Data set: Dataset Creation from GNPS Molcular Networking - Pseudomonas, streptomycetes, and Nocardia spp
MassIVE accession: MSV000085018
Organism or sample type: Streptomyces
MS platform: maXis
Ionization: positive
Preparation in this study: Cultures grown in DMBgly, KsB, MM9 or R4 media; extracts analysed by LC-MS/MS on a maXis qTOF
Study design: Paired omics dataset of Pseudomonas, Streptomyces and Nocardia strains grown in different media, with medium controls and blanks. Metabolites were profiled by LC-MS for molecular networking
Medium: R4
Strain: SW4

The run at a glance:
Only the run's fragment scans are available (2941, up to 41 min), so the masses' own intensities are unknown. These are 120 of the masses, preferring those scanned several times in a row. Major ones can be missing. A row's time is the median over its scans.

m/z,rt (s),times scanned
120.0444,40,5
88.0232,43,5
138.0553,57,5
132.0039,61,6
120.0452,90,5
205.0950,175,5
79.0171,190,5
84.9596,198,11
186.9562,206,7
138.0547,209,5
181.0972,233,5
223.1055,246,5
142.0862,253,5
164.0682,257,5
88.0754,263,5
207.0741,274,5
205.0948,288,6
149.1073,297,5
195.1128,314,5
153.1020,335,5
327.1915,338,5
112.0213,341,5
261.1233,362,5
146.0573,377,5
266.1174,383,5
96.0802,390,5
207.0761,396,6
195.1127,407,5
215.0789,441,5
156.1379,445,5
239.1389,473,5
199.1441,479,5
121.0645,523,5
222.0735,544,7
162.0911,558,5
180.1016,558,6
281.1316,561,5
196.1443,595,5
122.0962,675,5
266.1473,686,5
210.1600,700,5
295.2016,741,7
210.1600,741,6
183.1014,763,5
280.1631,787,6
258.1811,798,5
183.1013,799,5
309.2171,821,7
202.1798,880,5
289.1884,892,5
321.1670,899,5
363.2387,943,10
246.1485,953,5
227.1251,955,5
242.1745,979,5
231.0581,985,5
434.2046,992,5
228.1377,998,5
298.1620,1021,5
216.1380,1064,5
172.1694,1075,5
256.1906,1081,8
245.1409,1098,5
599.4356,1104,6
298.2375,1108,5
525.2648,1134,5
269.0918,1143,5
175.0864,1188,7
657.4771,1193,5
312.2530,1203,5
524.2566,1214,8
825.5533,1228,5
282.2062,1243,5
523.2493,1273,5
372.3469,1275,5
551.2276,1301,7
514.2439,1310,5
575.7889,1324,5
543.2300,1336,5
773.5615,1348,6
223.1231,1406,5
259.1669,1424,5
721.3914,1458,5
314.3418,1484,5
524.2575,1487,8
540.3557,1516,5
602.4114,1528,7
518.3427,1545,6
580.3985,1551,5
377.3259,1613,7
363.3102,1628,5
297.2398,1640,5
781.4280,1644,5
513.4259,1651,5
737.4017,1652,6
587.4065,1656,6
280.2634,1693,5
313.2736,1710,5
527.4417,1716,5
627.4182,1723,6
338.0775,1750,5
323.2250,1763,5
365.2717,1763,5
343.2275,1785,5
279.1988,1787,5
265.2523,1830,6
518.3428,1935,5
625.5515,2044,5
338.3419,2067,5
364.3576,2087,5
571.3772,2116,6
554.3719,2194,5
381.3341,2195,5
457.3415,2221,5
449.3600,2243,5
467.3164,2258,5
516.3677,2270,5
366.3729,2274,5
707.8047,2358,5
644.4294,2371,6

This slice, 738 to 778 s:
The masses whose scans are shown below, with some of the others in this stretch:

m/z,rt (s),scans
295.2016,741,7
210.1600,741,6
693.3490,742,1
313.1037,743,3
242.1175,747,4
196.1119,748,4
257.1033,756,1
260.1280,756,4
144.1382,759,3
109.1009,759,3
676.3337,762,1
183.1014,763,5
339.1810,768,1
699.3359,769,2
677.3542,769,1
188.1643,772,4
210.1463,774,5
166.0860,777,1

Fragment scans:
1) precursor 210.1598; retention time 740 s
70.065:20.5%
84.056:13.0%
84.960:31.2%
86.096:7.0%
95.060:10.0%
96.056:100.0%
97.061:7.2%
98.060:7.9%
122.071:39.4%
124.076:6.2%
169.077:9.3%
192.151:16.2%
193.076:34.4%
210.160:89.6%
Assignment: C11H20N3O+; most likely C11H19N3O as [M+H]+. No structure assigned.
Chance of each structure for C11H19N3O [M+H]+: Strepimidazole B, CCCCCCCC(=O)c1cnc(N)[nH]1, p=0.07 | Strepimidazole A, CC(C)CCCCC(=O)c1cnc(N)[nH]1, p=0.03 | CCCCCCCC(=O)c1[nH]cnc1N (in silico), p=0.03 | something else, p=0.87
Peak formulas, by exact mass: 70.065 = C4H8N+ | 84.056 = C3H6N3+ | 86.096 = C5H12N+ | 95.060 = C5H7N2+ | 96.056 = C4H6N3+ | 122.071 = C6H8N3+ (C5H12O lost) | 192.151 = C11H18N3+ (H2O lost) | 210.160 = C11H20N3O+ (precursor)

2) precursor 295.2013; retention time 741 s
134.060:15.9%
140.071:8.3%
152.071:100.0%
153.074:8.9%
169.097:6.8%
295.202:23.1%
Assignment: C16H27N2O3+; most likely C16H26N2O3 as [M+H]+. No structure assigned.
Chance of each structure for C16H26N2O3 [M+H]+: CCCCCCCC(=O)NCc1c(CO)cnc(C)c1O (in silico), p=0.12 | something else, p=0.88
Peak formulas, by exact mass: 134.060 = C8H8NO+ | 140.071 = C7H10NO2+ | 152.071 = C8H10NO2+ | 169.097 = C8H13N2O2+ | 295.202 = C16H27N2O3+ (precursor)

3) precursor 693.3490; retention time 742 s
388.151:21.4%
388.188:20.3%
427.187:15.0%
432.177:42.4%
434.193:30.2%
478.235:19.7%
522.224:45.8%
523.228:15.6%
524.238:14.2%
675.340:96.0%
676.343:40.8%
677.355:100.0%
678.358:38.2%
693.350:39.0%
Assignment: Neutral losses: H2O to 675.340. Ranked ion formulas (unconfirmed): C35H54N2O10P+ 0.39; C37H49N4O9+ 0.21. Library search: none.

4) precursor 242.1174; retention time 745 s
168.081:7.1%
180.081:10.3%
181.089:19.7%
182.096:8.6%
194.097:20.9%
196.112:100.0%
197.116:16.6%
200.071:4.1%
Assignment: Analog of pranoprofen (CC(C(=O)O)c1ccc2c(c1)Cc1cccnc1O2); mass difference -13.9793, +H2 -O. So [M+H]+ of C15H15NO2. The formula is firmer than the structure.
Peak formulas, by exact mass: 168.081 = C12H10N+ (C3H6O2 lost) | 180.081 = C13H10N+ (C2H6O2 lost) | 181.089 = C13H11N+• | 182.096 = C13H12N+ (C2H4O2 lost) | 194.097 = C14H12N+ (CH4O2 lost) | 196.112 = C14H14N+ (CH2O2 lost)

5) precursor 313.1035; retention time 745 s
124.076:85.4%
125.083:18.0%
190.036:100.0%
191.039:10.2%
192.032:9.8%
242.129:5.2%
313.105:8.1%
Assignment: Low-mass fragments fit 124.076 C7H10NO+. No confident formula. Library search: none.

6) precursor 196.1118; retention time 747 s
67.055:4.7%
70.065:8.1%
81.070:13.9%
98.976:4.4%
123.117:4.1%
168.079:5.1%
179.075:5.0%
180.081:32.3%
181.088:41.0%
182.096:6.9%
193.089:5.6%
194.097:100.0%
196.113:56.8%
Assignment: Composition C14H14N+; not identified further.

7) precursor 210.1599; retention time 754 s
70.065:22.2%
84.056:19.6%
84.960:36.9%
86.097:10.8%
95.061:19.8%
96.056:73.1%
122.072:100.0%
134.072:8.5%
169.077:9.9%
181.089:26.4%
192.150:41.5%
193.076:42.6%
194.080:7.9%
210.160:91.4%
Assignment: C11H20N3O+; most likely C11H19N3O as [M+H]+. No structure assigned.
Chance of each structure for C11H19N3O [M+H]+: Strepimidazole B, CCCCCCCC(=O)c1cnc(N)[nH]1, p=0.06 | Strepimidazole A, CC(C)CCCCC(=O)c1cnc(N)[nH]1, p=0.03 | CCCCCCCC(=O)c1[nH]cnc1N (in silico), p=0.03 | something else, p=0.88
Peak formulas, by exact mass: 70.065 = C4H8N+ | 84.056 = C3H6N3+ | 86.097 = C5H12N+ | 95.061 = C5H7N2+ | 96.056 = C4H6N3+ | 122.072 = C6H8N3+ (C5H12O lost) | 192.150 = C11H18N3+ (H2O lost) | 210.160 = C11H20N3O+ (precursor)

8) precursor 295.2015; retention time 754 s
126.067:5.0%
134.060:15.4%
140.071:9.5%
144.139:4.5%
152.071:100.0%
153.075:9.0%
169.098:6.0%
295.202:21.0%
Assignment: C16H27N2O3+; most likely C16H26N2O3 as [M+H]+. No structure assigned. Class: Pyridines and derivatives.
Chance of each structure for C16H26N2O3 [M+H]+: CCCCCCCC(=O)NCc1c(CO)cnc(C)c1O (in silico), p=0.12 | something else, p=0.88
Peak formulas, by exact mass: 134.060 = C8H8NO+ | 140.071 = C7H10NO2+ | 144.139 = C8H18NO+ | 152.071 = C8H10NO2+ | 169.098 = C8H13N2O2+ | 295.202 = C16H27N2O3+ (precursor)

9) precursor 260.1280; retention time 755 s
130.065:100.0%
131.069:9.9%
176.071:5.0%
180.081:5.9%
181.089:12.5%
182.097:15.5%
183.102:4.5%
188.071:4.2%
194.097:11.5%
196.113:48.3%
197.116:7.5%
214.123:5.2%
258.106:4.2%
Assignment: C15H18NO3+; most likely C15H17NO3 as [M+H]+. No structure assigned.
Peak formulas, by exact mass: 130.065 = C9H8N+ | 176.071 = C10H10NO2+ (C5H8O lost) | 180.081 = C13H10N+ | 181.089 = C13H11N+• | 182.097 = C13H12N+ (C2H6O3 lost) | 188.071 = C11H10NO2+ (C4H8O lost) | 194.097 = C14H12N+ | 196.113 = C14H14N+ (CH2O2 + H2O lost) | 214.123 = C14H16NO+ (CH2O2 lost)

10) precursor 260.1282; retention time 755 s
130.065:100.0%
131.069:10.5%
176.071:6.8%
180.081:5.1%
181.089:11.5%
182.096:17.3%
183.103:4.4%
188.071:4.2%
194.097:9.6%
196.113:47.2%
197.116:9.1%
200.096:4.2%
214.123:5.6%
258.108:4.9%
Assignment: C15H18NO3+; most likely C15H17NO3 as [M+H]+. No structure assigned.
Peak formulas, by exact mass: 130.065 = C9H8N+ | 176.071 = C10H10NO2+ (C5H8O lost) | 180.081 = C13H10N+ | 181.089 = C13H11N+• | 182.096 = C13H12N+ (C2H6O3 lost) | 188.071 = C11H10NO2+ (C4H8O lost) | 194.097 = C14H12N+ | 196.113 = C14H14N+ (CH2O2 + H2O lost) | 214.123 = C14H16NO+ (CH2O2 lost)

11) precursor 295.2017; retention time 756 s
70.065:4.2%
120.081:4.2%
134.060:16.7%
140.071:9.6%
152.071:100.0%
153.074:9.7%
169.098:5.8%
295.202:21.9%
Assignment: C16H27N2O3+; most likely C16H26N2O3 as [M+H]+. No structure assigned.
Chance of each structure for C16H26N2O3 [M+H]+: CCCCCCCC(=O)NCc1c(CO)cnc(C)c1O (in silico), p=0.12 | something else, p=0.88
Peak formulas, by exact mass: 70.065 = C4H8N+ | 120.081 = C8H10N+ | 134.060 = C8H8NO+ | 140.071 = C7H10NO2+ | 152.071 = C8H10NO2+ | 169.098 = C8H13N2O2+ | 295.202 = C16H27N2O3+ (precursor)

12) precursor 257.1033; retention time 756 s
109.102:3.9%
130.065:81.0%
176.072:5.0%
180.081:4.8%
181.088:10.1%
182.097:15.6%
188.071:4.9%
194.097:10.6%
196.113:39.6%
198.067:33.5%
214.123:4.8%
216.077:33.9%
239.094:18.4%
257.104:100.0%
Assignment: Neutral losses: H2O to 239.094. Low-mass fragments fit 130.065 C9H8N+. Possible markers: 130.065 (indole methylene). No confident formula. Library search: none.

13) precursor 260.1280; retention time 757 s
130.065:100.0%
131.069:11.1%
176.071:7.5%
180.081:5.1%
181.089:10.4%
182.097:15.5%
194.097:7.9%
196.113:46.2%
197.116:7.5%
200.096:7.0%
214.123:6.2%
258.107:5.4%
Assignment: C15H18NO3+; most likely C15H17NO3 as [M+H]+. No structure assigned. Class: Indoles and derivatives.
Peak formulas, by exact mass: 130.065 = C9H8N+ | 176.071 = C10H10NO2+ (C5H8O lost) | 180.081 = C13H10N+ | 181.089 = C13H11N+• | 182.097 = C13H12N+ (C2H6O3 lost) | 194.097 = C14H12N+ | 196.113 = C14H14N+ (CH2O2 + H2O lost) | 214.123 = C14H16NO+ (CH2O2 lost)

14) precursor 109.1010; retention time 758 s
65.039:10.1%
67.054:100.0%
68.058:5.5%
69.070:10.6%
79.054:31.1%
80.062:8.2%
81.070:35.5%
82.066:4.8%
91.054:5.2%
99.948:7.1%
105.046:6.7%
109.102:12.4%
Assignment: Composition C8H13+; not identified further.
Peak formulas, by exact mass: 65.039 = C5H5+ (C3H8 lost) | 67.054 = C5H7+ (C3H6 lost) | 69.070 = C5H9+ (C3H4 lost) | 79.054 = C6H7+ (C2H6 lost) | 81.070 = C6H9+ (C2H4 lost) | 109.102 = C8H13+ (precursor)

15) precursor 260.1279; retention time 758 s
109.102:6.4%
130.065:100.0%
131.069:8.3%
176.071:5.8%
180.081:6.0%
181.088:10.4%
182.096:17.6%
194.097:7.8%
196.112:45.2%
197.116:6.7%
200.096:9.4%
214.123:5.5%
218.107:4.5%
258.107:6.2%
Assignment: C15H18NO3+; most likely C15H17NO3 as [M+H]+. No structure assigned. Class: Indoles and derivatives.
Peak formulas, by exact mass: 109.102 = C8H13+ | 130.065 = C9H8N+ | 176.071 = C10H10NO2+ (C5H8O lost) | 180.081 = C13H10N+ | 181.088 = C13H11N+• | 182.096 = C13H12N+ (C2H6O3 lost) | 194.097 = C14H12N+ | 196.112 = C14H14N+ (CH2O2 + H2O lost) | 214.123 = C14H16NO+ (CH2O2 lost)

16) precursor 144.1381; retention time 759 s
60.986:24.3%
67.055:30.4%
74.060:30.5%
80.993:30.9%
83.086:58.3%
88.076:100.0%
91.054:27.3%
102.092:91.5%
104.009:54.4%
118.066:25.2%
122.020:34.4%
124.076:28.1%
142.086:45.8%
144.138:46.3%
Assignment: C8H18NO+; most likely C8H17NO as [M+H]+. No structure assigned. Class: Fatty Acyls.
Chance of each structure for C8H17NO [M+H]+: 6-methylheptanamide, CC(C)CCCCC(N)=O, p=0.05 | Octanamide, CCCCCCCC(N)=O, p=0.05 | something else, p=0.90
Peak formulas, by exact mass: 67.055 = C5H7+ | 74.060 = C3H8NO+ (C5H10 lost) | 83.086 = C6H11+ (C2H7NO lost) | 88.076 = C4H10NO+ (C4H8 lost) | 102.092 = C5H12NO+ (C3H6 lost) | 144.138 = C8H18NO+ (precursor)

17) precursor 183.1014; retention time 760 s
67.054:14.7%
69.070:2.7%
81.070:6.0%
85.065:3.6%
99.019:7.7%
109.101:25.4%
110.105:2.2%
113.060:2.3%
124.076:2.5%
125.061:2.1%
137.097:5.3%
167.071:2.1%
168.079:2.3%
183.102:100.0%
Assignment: C10H15O3+; most likely C10H14O3 as [M+H]+. No structure assigned.
Peak formulas, by exact mass: 67.054 = C5H7+ | 69.070 = C5H9+ | 81.070 = C6H9+ | 85.065 = C5H9O+ (C5H6O2 lost) | 109.101 = C8H13+ (C2H2O3 lost) | 113.060 = C6H9O2+ (C4H6O lost) | 125.061 = C7H9O2+ (C3H6O lost) | 137.097 = C9H13O+ (CH2O2 lost) | 167.071 = C9H11O3+ (CH4 lost) | 183.102 = C10H15O3+ (precursor)

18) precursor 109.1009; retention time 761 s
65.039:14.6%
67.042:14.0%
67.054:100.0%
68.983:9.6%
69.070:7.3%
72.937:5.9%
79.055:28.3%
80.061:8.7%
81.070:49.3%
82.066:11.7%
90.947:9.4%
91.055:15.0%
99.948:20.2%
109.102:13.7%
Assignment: Composition C8H13+; not identified further. May be an in-source fragment.
Peak formulas, by exact mass: 65.039 = C5H5+ (C3H8 lost) | 67.054 = C5H7+ (C3H6 lost) | 69.070 = C5H9+ (C3H4 lost) | 79.055 = C6H7+ (C2H6 lost) | 81.070 = C6H9+ (C2H4 lost) | 109.102 = C8H13+ (precursor)

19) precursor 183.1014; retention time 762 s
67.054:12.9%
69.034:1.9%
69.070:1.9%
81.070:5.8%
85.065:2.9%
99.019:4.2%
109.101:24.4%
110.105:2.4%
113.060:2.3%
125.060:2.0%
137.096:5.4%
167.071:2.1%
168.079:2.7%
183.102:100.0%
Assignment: C10H15O3+; most likely C10H14O3 as [M+H]+. No structure assigned.
Peak formulas, by exact mass: 67.054 = C5H7+ | 69.034 = C4H5O+ | 69.070 = C5H9+ | 81.070 = C6H9+ | 85.065 = C5H9O+ (C5H6O2 lost) | 109.101 = C8H13+ (C2H2O3 lost) | 113.060 = C6H9O2+ (C4H6O lost) | 125.060 = C7H9O2+ (C3H6O lost) | 137.096 = C9H13O+ (CH2O2 lost) | 167.071 = C9H11O3+ (CH4 lost) | 168.079 = C9H12O3+• | 183.102 = C10H15O3+ (precursor)

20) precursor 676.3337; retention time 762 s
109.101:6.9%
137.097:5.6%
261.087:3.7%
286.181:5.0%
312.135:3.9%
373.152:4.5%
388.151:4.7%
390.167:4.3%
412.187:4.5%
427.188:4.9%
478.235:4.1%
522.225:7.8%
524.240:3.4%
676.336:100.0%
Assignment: Low-mass fragments fit 137.097 C9H13O+, 109.101 C8H13+. No confident formula. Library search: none.

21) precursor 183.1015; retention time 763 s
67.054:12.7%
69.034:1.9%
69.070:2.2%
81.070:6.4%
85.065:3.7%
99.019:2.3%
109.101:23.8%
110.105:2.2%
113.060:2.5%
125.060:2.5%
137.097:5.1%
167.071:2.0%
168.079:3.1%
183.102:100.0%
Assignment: C10H15O3+; most likely C10H14O3 as [M+H]+. No structure assigned.
Peak formulas, by exact mass: 67.054 = C5H7+ | 69.034 = C4H5O+ | 69.070 = C5H9+ | 81.070 = C6H9+ | 85.065 = C5H9O+ (C5H6O2 lost) | 109.101 = C8H13+ (C2H2O3 lost) | 113.060 = C6H9O2+ (C4H6O lost) | 125.060 = C7H9O2+ (C3H6O lost) | 137.097 = C9H13O+ (CH2O2 lost) | 167.071 = C9H11O3+ (CH4 lost) | 168.079 = C9H12O3+• | 183.102 = C10H15O3+ (precursor)

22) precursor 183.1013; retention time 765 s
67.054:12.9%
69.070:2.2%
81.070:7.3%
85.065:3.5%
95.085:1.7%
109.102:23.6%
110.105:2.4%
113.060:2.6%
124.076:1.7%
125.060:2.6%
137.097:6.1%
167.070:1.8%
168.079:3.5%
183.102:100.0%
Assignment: C10H15O3+; most likely C10H14O3 as [M+H]+. No structure assigned.
Peak formulas, by exact mass: 67.054 = C5H7+ | 69.070 = C5H9+ | 81.070 = C6H9+ | 85.065 = C5H9O+ (C5H6O2 lost) | 95.085 = C7H11+ (C3H4O3 lost) | 109.102 = C8H13+ (C2H2O3 lost) | 113.060 = C6H9O2+ (C4H6O lost) | 125.060 = C7H9O2+ (C3H6O lost) | 137.097 = C9H13O+ (CH2O2 lost) | 167.070 = C9H11O3+ (CH4 lost) | 168.079 = C9H12O3+• | 183.102 = C10H15O3+ (precursor)

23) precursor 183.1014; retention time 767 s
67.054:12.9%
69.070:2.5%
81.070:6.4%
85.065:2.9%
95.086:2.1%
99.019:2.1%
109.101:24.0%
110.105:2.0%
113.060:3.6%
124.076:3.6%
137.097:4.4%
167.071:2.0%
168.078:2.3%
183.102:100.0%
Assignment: C10H15O3+; most likely C10H14O3 as [M+H]+. No structure assigned.
Peak formulas, by exact mass: 67.054 = C5H7+ | 69.070 = C5H9+ | 81.070 = C6H9+ | 85.065 = C5H9O+ (C5H6O2 lost) | 95.086 = C7H11+ (C3H4O3 lost) | 109.101 = C8H13+ (C2H2O3 lost) | 113.060 = C6H9O2+ (C4H6O lost) | 137.097 = C9H13O+ (CH2O2 lost) | 167.071 = C9H11O3+ (CH4 lost) | 183.102 = C10H15O3+ (precursor)

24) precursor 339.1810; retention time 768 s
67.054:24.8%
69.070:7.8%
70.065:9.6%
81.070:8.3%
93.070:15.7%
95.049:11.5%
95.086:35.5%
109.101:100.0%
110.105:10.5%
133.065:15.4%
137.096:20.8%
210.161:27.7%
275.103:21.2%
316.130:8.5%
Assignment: Low-mass fragments fit 137.096 C9H13O+, 109.101 C8H13+, 95.086 C7H11+, 95.049 C6H7O+, 93.070 C7H9+, 81.070 C6H9+, 70.065 C4H8N+, 69.070 C5H9+, 67.054 C5H7+. Ranked ion formulas (unconfirmed): C19H23N4O2+ 0.30. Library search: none.

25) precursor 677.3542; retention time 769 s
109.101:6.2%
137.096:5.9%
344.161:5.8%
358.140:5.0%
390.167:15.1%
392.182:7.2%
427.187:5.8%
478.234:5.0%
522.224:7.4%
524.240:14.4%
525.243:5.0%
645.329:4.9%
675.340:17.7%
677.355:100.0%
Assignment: Neutral losses: CH4O to 645.329. Low-mass fragments fit 137.096 C9H13O+, 109.101 C8H13+. Ranked ion formulas (unconfirmed): C37H49N4O8+ 0.39. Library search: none.

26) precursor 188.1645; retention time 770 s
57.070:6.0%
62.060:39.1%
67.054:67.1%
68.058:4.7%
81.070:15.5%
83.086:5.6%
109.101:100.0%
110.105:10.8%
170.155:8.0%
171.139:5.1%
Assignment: Composition C10H22NO2+; not identified further.
Peak formulas, by exact mass: 57.070 = C4H9+ | 62.060 = C2H8NO+ | 67.054 = C5H7+ | 81.070 = C6H9+ | 83.086 = C6H11+ | 109.101 = C8H13+ | 170.155 = C10H20NO+ (H2O lost) | 171.139 = C10H19O2+ (NH3 lost)

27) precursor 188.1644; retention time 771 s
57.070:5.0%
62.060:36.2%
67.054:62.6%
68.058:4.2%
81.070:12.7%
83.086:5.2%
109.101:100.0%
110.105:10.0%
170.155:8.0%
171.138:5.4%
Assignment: Composition C10H22NO2+; not identified further.
Peak formulas, by exact mass: 57.070 = C4H9+ | 62.060 = C2H8NO+ | 67.054 = C5H7+ | 81.070 = C6H9+ | 83.086 = C6H11+ | 109.101 = C8H13+ | 170.155 = C10H20NO+ (H2O lost) | 171.138 = C10H19O2+ (NH3 lost)

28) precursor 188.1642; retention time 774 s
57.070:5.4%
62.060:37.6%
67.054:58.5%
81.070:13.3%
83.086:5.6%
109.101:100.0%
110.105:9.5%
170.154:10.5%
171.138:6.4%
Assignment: C10H22NO2+; most likely C10H21NO2 as [M+H]+. No structure assigned.
Peak formulas, by exact mass: 57.070 = C4H9+ | 62.060 = C2H8NO+ | 67.054 = C5H7+ | 81.070 = C6H9+ | 83.086 = C6H11+ | 109.101 = C8H13+ | 170.154 = C10H20NO+ (H2O lost) | 171.138 = C10H19O2+ (NH3 lost)

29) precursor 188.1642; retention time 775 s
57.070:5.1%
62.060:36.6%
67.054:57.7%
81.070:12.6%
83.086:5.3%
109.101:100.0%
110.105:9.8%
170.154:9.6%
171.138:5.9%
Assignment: Composition C10H22NO2+; not identified further.
Peak formulas, by exact mass: 57.070 = C4H9+ | 62.060 = C2H8NO+ | 67.054 = C5H7+ | 81.070 = C6H9+ | 83.086 = C6H11+ | 109.101 = C8H13+ | 170.154 = C10H20NO+ (H2O lost) | 171.138 = C10H19O2+ (NH3 lost)

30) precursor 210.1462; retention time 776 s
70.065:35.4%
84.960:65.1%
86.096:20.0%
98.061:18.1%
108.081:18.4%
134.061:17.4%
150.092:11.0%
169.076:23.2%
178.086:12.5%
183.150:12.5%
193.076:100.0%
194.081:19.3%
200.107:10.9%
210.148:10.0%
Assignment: Elutes with scan 28, and the two masses fit one molecule, C10H21NO2, as [M+H]+ there and [M+Na]+ here. The ion is then C10H21NNaO2+.

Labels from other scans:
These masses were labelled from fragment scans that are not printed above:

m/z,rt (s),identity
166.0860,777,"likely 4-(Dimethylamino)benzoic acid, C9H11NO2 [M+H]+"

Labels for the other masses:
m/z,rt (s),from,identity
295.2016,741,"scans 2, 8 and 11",probably C16H26N2O3 [M+H]+
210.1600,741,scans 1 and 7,probably C11H19N3O [M+H]+
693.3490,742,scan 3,not assigned
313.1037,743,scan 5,not assigned
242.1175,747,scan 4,probably C15H15NO2 [M+H]+
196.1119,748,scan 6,probably C14H14N+
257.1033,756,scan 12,not assigned
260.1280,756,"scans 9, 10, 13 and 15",probably C15H17NO3 [M+H]+
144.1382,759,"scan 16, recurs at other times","probably C8H17NO [M+H]+ (perhaps background, or a peak's tail)"
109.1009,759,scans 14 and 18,C8H13+
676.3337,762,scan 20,not assigned
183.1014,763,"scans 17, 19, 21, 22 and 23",probably C10H14O3 [M+H]+
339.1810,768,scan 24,not assigned
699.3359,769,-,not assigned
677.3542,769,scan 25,not assigned
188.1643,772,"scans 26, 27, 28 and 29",probably C10H21NO2 [M+H]+
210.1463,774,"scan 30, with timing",probably [M+Na]+ of the molecule that gives 188.1643 (C10H21NO2)

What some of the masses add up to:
- At 772 s, 2 masses probably come from one molecule, C10H21NO2: 188.1643 [M+H]+ and 210.1463 [M+Na]+.